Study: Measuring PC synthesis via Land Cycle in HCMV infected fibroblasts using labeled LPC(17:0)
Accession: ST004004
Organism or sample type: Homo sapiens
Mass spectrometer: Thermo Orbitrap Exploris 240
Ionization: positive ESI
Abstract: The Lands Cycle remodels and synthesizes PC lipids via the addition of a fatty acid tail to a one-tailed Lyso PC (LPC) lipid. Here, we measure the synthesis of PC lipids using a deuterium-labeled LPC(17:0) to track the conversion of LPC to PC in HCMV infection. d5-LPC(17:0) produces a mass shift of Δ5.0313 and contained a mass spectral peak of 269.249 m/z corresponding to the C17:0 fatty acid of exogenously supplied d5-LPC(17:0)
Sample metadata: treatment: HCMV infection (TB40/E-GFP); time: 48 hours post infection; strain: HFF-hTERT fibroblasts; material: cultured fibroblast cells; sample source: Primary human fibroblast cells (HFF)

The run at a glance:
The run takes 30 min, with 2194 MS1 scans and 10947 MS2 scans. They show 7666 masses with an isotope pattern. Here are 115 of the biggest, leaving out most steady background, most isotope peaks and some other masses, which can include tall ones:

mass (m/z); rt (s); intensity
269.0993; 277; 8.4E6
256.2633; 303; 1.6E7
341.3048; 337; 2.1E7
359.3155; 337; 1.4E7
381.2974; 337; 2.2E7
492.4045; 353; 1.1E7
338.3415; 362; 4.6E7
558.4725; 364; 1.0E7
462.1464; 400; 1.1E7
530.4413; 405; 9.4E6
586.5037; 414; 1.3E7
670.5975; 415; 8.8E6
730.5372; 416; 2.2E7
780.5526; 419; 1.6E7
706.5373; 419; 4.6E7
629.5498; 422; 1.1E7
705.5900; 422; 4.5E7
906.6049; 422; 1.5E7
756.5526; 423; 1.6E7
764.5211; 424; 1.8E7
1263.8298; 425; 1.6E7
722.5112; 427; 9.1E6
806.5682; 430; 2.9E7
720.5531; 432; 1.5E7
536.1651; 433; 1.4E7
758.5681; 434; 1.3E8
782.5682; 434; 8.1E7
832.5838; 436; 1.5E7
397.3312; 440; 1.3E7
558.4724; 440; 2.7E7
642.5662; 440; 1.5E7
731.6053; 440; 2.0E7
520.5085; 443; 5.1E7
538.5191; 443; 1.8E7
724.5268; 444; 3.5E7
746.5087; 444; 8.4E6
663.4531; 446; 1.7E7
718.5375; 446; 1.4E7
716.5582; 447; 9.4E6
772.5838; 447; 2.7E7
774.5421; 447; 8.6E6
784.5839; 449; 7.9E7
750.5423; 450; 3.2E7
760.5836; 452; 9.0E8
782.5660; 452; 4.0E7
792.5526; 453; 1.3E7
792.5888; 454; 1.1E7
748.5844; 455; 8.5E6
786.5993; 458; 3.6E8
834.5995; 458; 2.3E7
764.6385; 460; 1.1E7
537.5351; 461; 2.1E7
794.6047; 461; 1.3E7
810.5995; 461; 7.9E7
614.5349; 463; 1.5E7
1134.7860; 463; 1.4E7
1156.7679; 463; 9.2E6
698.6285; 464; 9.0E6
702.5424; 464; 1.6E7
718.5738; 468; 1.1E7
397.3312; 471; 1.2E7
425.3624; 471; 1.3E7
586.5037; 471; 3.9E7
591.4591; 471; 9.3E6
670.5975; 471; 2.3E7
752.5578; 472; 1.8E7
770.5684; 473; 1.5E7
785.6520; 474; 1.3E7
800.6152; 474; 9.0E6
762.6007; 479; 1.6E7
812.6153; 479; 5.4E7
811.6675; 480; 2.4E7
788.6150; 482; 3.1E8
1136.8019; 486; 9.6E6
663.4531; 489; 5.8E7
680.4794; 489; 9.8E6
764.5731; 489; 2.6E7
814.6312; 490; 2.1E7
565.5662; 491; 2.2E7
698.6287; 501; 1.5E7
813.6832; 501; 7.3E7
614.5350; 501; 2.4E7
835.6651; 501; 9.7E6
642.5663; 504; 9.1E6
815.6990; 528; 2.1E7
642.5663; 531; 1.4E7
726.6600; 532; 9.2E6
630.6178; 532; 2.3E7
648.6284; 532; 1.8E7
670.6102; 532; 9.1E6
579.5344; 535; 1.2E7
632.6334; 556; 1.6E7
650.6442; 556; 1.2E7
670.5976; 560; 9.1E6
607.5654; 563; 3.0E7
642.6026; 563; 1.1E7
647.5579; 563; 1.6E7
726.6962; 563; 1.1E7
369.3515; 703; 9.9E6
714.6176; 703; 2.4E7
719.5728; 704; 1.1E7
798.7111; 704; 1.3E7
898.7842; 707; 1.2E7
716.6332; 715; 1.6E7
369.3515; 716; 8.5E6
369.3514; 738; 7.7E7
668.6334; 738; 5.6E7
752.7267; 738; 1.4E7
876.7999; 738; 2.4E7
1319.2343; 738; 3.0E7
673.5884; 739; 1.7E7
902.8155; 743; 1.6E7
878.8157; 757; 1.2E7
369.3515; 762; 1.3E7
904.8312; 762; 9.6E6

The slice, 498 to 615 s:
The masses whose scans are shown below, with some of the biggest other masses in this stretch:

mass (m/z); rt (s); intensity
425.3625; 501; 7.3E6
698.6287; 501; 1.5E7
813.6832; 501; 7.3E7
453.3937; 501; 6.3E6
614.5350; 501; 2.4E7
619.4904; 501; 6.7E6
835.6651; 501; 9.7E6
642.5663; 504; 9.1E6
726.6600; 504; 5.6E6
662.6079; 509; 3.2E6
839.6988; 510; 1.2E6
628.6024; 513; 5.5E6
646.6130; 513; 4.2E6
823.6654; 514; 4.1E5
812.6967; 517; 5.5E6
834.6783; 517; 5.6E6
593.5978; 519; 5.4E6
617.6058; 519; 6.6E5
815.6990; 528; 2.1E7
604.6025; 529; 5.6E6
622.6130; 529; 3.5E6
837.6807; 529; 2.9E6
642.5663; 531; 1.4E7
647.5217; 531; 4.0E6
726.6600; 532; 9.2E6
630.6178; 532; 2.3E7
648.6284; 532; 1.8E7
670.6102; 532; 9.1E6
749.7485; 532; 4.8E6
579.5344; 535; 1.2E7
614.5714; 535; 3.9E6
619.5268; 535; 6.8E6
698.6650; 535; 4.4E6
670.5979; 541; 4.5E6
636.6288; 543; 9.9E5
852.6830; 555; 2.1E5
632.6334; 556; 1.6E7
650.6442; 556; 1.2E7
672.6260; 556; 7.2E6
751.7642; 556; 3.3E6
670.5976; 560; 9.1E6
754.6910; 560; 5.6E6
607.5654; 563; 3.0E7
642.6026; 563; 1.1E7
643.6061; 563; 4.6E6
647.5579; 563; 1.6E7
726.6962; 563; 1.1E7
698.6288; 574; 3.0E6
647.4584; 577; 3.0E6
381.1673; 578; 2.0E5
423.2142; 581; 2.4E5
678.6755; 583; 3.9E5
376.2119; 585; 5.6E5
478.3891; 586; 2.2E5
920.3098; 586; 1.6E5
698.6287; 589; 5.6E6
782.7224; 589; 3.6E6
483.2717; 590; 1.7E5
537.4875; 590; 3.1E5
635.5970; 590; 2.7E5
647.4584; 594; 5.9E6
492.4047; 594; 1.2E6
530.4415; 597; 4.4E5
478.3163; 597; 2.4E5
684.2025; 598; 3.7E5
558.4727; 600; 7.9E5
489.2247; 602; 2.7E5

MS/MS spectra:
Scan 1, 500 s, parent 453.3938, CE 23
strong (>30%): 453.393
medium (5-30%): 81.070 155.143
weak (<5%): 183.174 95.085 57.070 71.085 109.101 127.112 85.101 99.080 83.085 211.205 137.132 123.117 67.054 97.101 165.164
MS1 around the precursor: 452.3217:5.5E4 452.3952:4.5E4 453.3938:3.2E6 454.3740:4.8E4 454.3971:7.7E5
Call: Best ion formula, uncertain: C28H53O4+.
Assigned peaks:
- 453.393 = C28H53O4+ (precursor)
- 211.205 = C14H27O+
- 183.174 = C12H23O+
- 165.164 = C12H21+
- 155.143 = C10H19O+
- 137.132 = C10H17+
- 127.112 = C8H15O+
- 123.117 = C9H15+
- 109.101 = C8H13+
- 99.080 = C6H11O+
- 97.101 = C7H13+
- 95.085 = C7H11+
- 85.101 = C6H13+
- 83.085 = C6H11+
- 81.070 = C6H9+
- 71.085 = C5H11+
- 67.054 = C5H7+
- 57.070 = C4H9+

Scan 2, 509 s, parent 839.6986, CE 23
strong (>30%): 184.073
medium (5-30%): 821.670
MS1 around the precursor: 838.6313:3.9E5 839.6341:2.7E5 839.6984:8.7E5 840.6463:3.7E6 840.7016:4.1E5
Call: Likely formula C49H95N2O6P ([M+H]+, ion C49H96N2O6P+).
Assigned peaks:
- 184.073 = C5H15NO4P+

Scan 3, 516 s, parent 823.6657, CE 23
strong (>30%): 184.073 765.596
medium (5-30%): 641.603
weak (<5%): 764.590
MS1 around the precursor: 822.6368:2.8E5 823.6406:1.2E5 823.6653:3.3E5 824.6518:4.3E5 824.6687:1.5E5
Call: Best ion formula, uncertain: C46H93N2NaO6P+.

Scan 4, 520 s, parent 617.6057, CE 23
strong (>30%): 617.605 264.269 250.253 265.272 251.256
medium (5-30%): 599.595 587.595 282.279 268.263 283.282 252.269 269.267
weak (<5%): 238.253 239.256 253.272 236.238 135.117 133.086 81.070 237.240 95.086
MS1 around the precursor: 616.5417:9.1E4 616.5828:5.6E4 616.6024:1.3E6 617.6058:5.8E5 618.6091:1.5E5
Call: Probably Cer 41:2;O2, C41H79NO3, as [M+H-H2O]+. What was isolated is the M+1 isotope of that ion.

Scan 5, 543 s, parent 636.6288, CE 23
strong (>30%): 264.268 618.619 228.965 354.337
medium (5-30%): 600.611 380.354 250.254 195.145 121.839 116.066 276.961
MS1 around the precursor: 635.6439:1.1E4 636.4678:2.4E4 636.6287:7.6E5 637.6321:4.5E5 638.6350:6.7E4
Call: [M+H]+ of Cer 41:1;O2, C41H81NO3.
Assigned peaks:
- 618.619 = C41H80NO2+ loss of H2O
- 354.337 = C22H44NO2+
- 264.268 = C18H34N+
- 250.254 = C17H32N+

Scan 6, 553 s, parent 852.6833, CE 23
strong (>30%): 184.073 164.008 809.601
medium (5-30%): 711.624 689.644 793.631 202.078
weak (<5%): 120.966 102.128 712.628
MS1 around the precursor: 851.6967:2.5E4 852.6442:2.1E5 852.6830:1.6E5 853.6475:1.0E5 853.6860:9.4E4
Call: Tentatively the lipid PC O-42:4 (C50H94NO7P, [M+H]+). The spectrum may be mixed.
Assigned peaks:
- 689.644 = C45H85O4+ loss of C5H10NO3P
- 184.073 = C5H15NO4P+

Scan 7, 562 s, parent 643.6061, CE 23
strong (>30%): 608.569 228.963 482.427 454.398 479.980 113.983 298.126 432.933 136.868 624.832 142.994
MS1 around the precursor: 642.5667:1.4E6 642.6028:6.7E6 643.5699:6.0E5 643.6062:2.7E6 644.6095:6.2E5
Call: The ion is C39H80NO5+. What was isolated is the M+1 isotope of that ion.

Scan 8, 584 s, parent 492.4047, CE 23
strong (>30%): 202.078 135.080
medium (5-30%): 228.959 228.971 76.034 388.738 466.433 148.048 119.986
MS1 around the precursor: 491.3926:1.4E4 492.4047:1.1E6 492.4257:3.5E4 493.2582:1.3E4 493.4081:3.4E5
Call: Best ion formula, uncertain: C30H54NO4+. This scan alone may not settle the call.

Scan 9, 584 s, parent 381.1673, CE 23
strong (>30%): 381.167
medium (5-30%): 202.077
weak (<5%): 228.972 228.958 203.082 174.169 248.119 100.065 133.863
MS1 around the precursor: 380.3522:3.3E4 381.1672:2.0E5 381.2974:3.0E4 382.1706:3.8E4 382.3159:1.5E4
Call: Best ion formula, uncertain: C21H26NaO5+. Another ion of the same compound would help confirm this.

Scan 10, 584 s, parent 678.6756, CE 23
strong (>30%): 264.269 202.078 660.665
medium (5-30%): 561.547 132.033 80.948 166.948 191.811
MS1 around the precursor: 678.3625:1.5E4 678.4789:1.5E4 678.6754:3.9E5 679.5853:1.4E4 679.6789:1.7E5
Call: The ion is C44H88NO3+.

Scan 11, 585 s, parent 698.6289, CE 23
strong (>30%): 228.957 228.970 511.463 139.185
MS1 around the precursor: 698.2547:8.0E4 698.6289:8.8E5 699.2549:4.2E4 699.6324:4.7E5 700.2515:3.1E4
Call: The ion is C42H84NO6+. This scan alone may not settle the call. Some main peaks are unassigned, so the spectrum may be mixed.

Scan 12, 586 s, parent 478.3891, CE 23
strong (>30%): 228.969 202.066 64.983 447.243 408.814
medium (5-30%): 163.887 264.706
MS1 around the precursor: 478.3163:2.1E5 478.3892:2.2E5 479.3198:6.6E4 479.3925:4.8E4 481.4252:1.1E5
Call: Best ion formula, uncertain: C29H52NO4+. This scan alone may not settle the call. Some main peaks are unassigned, so the spectrum may be mixed.

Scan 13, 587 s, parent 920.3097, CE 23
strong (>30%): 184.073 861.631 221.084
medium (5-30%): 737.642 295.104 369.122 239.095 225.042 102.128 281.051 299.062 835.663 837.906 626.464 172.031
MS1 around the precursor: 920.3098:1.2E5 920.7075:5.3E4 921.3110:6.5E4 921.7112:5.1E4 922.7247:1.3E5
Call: Reads as siloxane background ion. This scan alone may not settle the call.

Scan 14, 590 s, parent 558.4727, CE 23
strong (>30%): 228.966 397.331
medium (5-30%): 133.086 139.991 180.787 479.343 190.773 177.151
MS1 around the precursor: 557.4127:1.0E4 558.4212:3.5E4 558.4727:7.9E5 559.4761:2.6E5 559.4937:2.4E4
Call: Best ion formula, uncertain: C32H64NO6+. This scan alone may not settle the call. Some main peaks are unassigned, so the spectrum may be mixed.

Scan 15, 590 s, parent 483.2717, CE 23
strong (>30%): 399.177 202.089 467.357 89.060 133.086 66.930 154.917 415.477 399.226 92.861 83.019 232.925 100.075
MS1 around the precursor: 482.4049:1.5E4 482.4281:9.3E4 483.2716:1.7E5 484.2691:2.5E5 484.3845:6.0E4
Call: Best ion formula, uncertain: C27H40NaO6+. Another ion of the same compound would help confirm this. Some main peaks are unassigned, so the spectrum may be mixed.

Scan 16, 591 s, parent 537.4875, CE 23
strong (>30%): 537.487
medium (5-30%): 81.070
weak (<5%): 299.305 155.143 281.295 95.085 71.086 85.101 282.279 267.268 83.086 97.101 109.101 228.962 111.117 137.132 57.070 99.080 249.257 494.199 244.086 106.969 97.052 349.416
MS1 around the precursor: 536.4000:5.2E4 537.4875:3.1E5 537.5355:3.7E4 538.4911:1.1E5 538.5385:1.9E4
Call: Best ion formula, uncertain: C34H65O4+.
Assigned peaks:
- 537.487 = C34H65O4+ (precursor)
- 267.268 = C18H35O+
- 249.257 = C18H33+
- 155.143 = C10H19O+
- 137.132 = C10H17+
- 111.117 = C8H15+
- 109.101 = C8H13+
- 99.080 = C6H11O+
- 97.101 = C7H13+
- 95.085 = C7H11+
- 85.101 = C6H13+
- 83.086 = C6H11+
- 81.070 = C6H9+
- 71.086 = C5H11+
- 57.070 = C4H9+

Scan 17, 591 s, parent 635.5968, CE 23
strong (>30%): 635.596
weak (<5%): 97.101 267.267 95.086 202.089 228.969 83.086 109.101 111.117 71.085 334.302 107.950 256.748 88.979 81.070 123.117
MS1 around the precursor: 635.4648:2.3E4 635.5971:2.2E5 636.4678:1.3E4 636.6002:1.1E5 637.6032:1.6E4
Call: Best ion formula, uncertain: C41H79O4+.
Assigned peaks:
- 635.596 = C41H79O4+ (precursor)
- 123.117 = C9H15+
- 111.117 = C8H15+
- 109.101 = C8H13+
- 97.101 = C7H13+
- 95.086 = C7H11+
- 83.086 = C6H11+
- 81.070 = C6H9+
- 71.085 = C5H11+

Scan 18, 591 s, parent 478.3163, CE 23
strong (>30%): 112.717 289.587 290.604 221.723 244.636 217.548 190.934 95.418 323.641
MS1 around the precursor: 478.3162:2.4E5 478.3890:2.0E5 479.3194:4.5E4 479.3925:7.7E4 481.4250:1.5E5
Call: Best ion formula, uncertain: C27H44NO6+. This scan alone may not settle the call. Some main peaks are unassigned, so the spectrum may be mixed.

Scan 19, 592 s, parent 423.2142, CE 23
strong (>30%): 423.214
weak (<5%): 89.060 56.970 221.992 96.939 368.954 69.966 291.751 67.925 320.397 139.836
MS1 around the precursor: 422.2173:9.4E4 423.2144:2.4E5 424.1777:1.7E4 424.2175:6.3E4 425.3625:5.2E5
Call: Best ion formula, uncertain: C24H32NaO5+. Another ion of the same compound would help confirm this.

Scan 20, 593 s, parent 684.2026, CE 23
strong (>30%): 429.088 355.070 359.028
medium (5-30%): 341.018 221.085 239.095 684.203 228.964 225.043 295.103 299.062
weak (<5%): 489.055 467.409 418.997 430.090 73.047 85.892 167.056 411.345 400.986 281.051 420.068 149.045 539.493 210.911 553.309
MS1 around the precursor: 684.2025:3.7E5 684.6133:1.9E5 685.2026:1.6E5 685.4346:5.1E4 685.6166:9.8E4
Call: Reads as siloxane background ion.

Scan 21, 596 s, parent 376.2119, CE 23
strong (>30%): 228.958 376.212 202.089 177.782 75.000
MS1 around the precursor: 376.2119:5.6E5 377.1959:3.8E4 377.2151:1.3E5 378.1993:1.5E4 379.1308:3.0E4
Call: Best ion formula, uncertain: C21H30NO5+. This scan alone may not settle the call. Some main peaks are unassigned, so the spectrum may be mixed.

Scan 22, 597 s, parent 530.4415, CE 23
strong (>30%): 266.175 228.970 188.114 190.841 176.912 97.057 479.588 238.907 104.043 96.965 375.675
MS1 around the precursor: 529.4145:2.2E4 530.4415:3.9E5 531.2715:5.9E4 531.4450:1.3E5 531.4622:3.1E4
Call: Best ion formula, uncertain: C30H60NO6+. This scan alone may not settle the call. Some main peaks are unassigned, so the spectrum may be mixed.

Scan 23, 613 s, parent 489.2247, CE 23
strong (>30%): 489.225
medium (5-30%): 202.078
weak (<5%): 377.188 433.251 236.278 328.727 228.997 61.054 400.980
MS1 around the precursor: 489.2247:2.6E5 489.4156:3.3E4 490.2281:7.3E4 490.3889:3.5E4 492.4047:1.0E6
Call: No confident formula. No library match.

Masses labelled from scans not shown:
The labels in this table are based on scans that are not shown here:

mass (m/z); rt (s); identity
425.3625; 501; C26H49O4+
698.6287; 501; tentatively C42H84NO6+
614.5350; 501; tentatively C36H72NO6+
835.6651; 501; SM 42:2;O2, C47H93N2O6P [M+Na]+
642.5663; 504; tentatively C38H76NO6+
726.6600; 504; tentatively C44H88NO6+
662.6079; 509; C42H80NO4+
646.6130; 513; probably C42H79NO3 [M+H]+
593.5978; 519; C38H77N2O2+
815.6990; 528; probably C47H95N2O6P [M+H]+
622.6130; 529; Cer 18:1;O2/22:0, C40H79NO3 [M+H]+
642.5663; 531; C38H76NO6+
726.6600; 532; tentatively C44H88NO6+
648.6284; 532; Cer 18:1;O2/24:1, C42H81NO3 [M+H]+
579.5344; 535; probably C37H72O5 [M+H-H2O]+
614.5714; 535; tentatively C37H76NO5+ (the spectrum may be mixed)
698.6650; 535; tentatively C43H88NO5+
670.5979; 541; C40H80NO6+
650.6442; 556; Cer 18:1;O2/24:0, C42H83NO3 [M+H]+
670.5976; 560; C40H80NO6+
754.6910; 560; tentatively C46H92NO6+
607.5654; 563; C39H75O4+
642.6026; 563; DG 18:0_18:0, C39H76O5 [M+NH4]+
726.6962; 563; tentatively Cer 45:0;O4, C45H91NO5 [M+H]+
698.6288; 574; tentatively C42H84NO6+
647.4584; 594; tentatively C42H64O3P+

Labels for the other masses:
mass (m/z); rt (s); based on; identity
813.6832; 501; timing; probably [M+H]+ of the molecule that gives 835.6651 (SM 42:2;O2)
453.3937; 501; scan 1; tentatively C28H53O4+
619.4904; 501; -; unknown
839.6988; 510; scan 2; probably C49H95N2O6P [M+H]+
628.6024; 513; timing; probably [M+H-H2O]+ of the molecule that gives 646.6130 (C42H79NO3)
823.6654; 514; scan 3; tentatively C46H93N2NaO6P+
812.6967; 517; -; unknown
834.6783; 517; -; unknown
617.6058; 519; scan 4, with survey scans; probably an isotope peak of 616.6024
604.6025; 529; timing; probably [M+H-H2O]+ of the molecule that gives 622.6130 (Cer 18:1;O2/22:0)
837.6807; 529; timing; probably [M+Na]+ of the molecule that gives 815.6990 (C47H95N2O6P)
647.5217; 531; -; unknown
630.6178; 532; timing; probably [M+H-H2O]+ of the molecule that gives 648.6284 (Cer 18:1;O2/24:1)
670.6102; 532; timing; probably [M+Na]+ of the molecule that gives 648.6284 (Cer 18:1;O2/24:1)
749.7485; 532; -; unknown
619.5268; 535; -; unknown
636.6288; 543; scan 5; Cer 41:1;O2, C41H81NO3 [M+H]+
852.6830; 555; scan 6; tentatively PC O-42:4, C50H94NO7P [M+H]+ (the spectrum may be mixed)
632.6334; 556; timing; probably [M+H-H2O]+ of the molecule that gives 650.6442 (Cer 18:1;O2/24:0)
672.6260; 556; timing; probably [M+Na]+ of the molecule that gives 650.6442 (Cer 18:1;O2/24:0)
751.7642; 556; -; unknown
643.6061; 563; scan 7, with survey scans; probably an isotope peak of 642.6026
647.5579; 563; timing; probably [M+Na]+ of the molecule that gives 642.6026 (DG 18:0_18:0)
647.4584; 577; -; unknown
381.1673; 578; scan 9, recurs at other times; tentatively C21H26NaO5+ (perhaps background, or a peak's tail)
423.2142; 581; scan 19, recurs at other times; tentatively C24H32NaO5+ (perhaps background, or a peak's tail)
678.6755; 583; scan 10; probably C44H88NO3+
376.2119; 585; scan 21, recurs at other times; tentatively C21H30NO5+ (the spectrum may be mixed) (perhaps background, or a peak's tail)
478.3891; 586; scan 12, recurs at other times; tentatively C29H52NO4+ (the spectrum may be mixed) (perhaps background, or a peak's tail)
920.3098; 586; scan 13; probably a siloxane background ion
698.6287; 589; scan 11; probably C42H84NO6+ (the spectrum may be mixed)
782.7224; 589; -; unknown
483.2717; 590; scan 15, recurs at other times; tentatively C27H40NaO6+ (the spectrum may be mixed) (perhaps background, or a peak's tail)
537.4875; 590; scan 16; tentatively C34H65O4+
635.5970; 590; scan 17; tentatively C41H79O4+
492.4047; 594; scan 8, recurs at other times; tentatively C30H54NO4+ (perhaps background, or a peak's tail)
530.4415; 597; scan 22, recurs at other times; tentatively C30H60NO6+ (the spectrum may be mixed) (perhaps background, or a peak's tail)
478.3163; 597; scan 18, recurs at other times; tentatively C27H44NO6+ (the spectrum may be mixed) (perhaps background, or a peak's tail)
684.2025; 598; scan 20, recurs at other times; probably a siloxane background ion (perhaps background, or a peak's tail)
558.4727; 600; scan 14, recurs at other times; tentatively C32H64NO6+ (the spectrum may be mixed) (perhaps background, or a peak's tail)
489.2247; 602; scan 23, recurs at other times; unknown (perhaps background, or a peak's tail)

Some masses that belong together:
- At 501 s, 2 masses probably come from one molecule, SM 42:2;O2 (C47H93N2O6P): 835.6651 [M+Na]+ and 813.6832 [M+H]+.
- At 513 s, 2 masses probably come from one molecule, C42H79NO3: 646.6130 [M+H]+ and 628.6024 [M+H-H2O]+.
- At 528 s, 2 masses probably come from one molecule, C47H95N2O6P: 815.6990 [M+H]+ and 837.6807 [M+Na]+.
- At 529 s, 2 masses probably come from one molecule, Cer 18:1;O2/22:0 (C40H79NO3): 622.6130 [M+H]+ and 604.6025 [M+H-H2O]+.
- At 532 s, 3 masses probably come from one molecule, Cer 18:1;O2/24:1 (C42H81NO3): 648.6284 [M+H]+, 670.6102 [M+Na]+ and 630.6178 [M+H-H2O]+.
- At 556 s, 3 masses probably come from one molecule, Cer 18:1;O2/24:0 (C42H83NO3): 650.6442 [M+H]+, 672.6260 [M+Na]+ and 632.6334 [M+H-H2O]+.
- At 563 s, 2 masses probably come from one molecule, DG 18:0_18:0 (C39H76O5): 642.6026 [M+NH4]+ and 647.5579 [M+Na]+.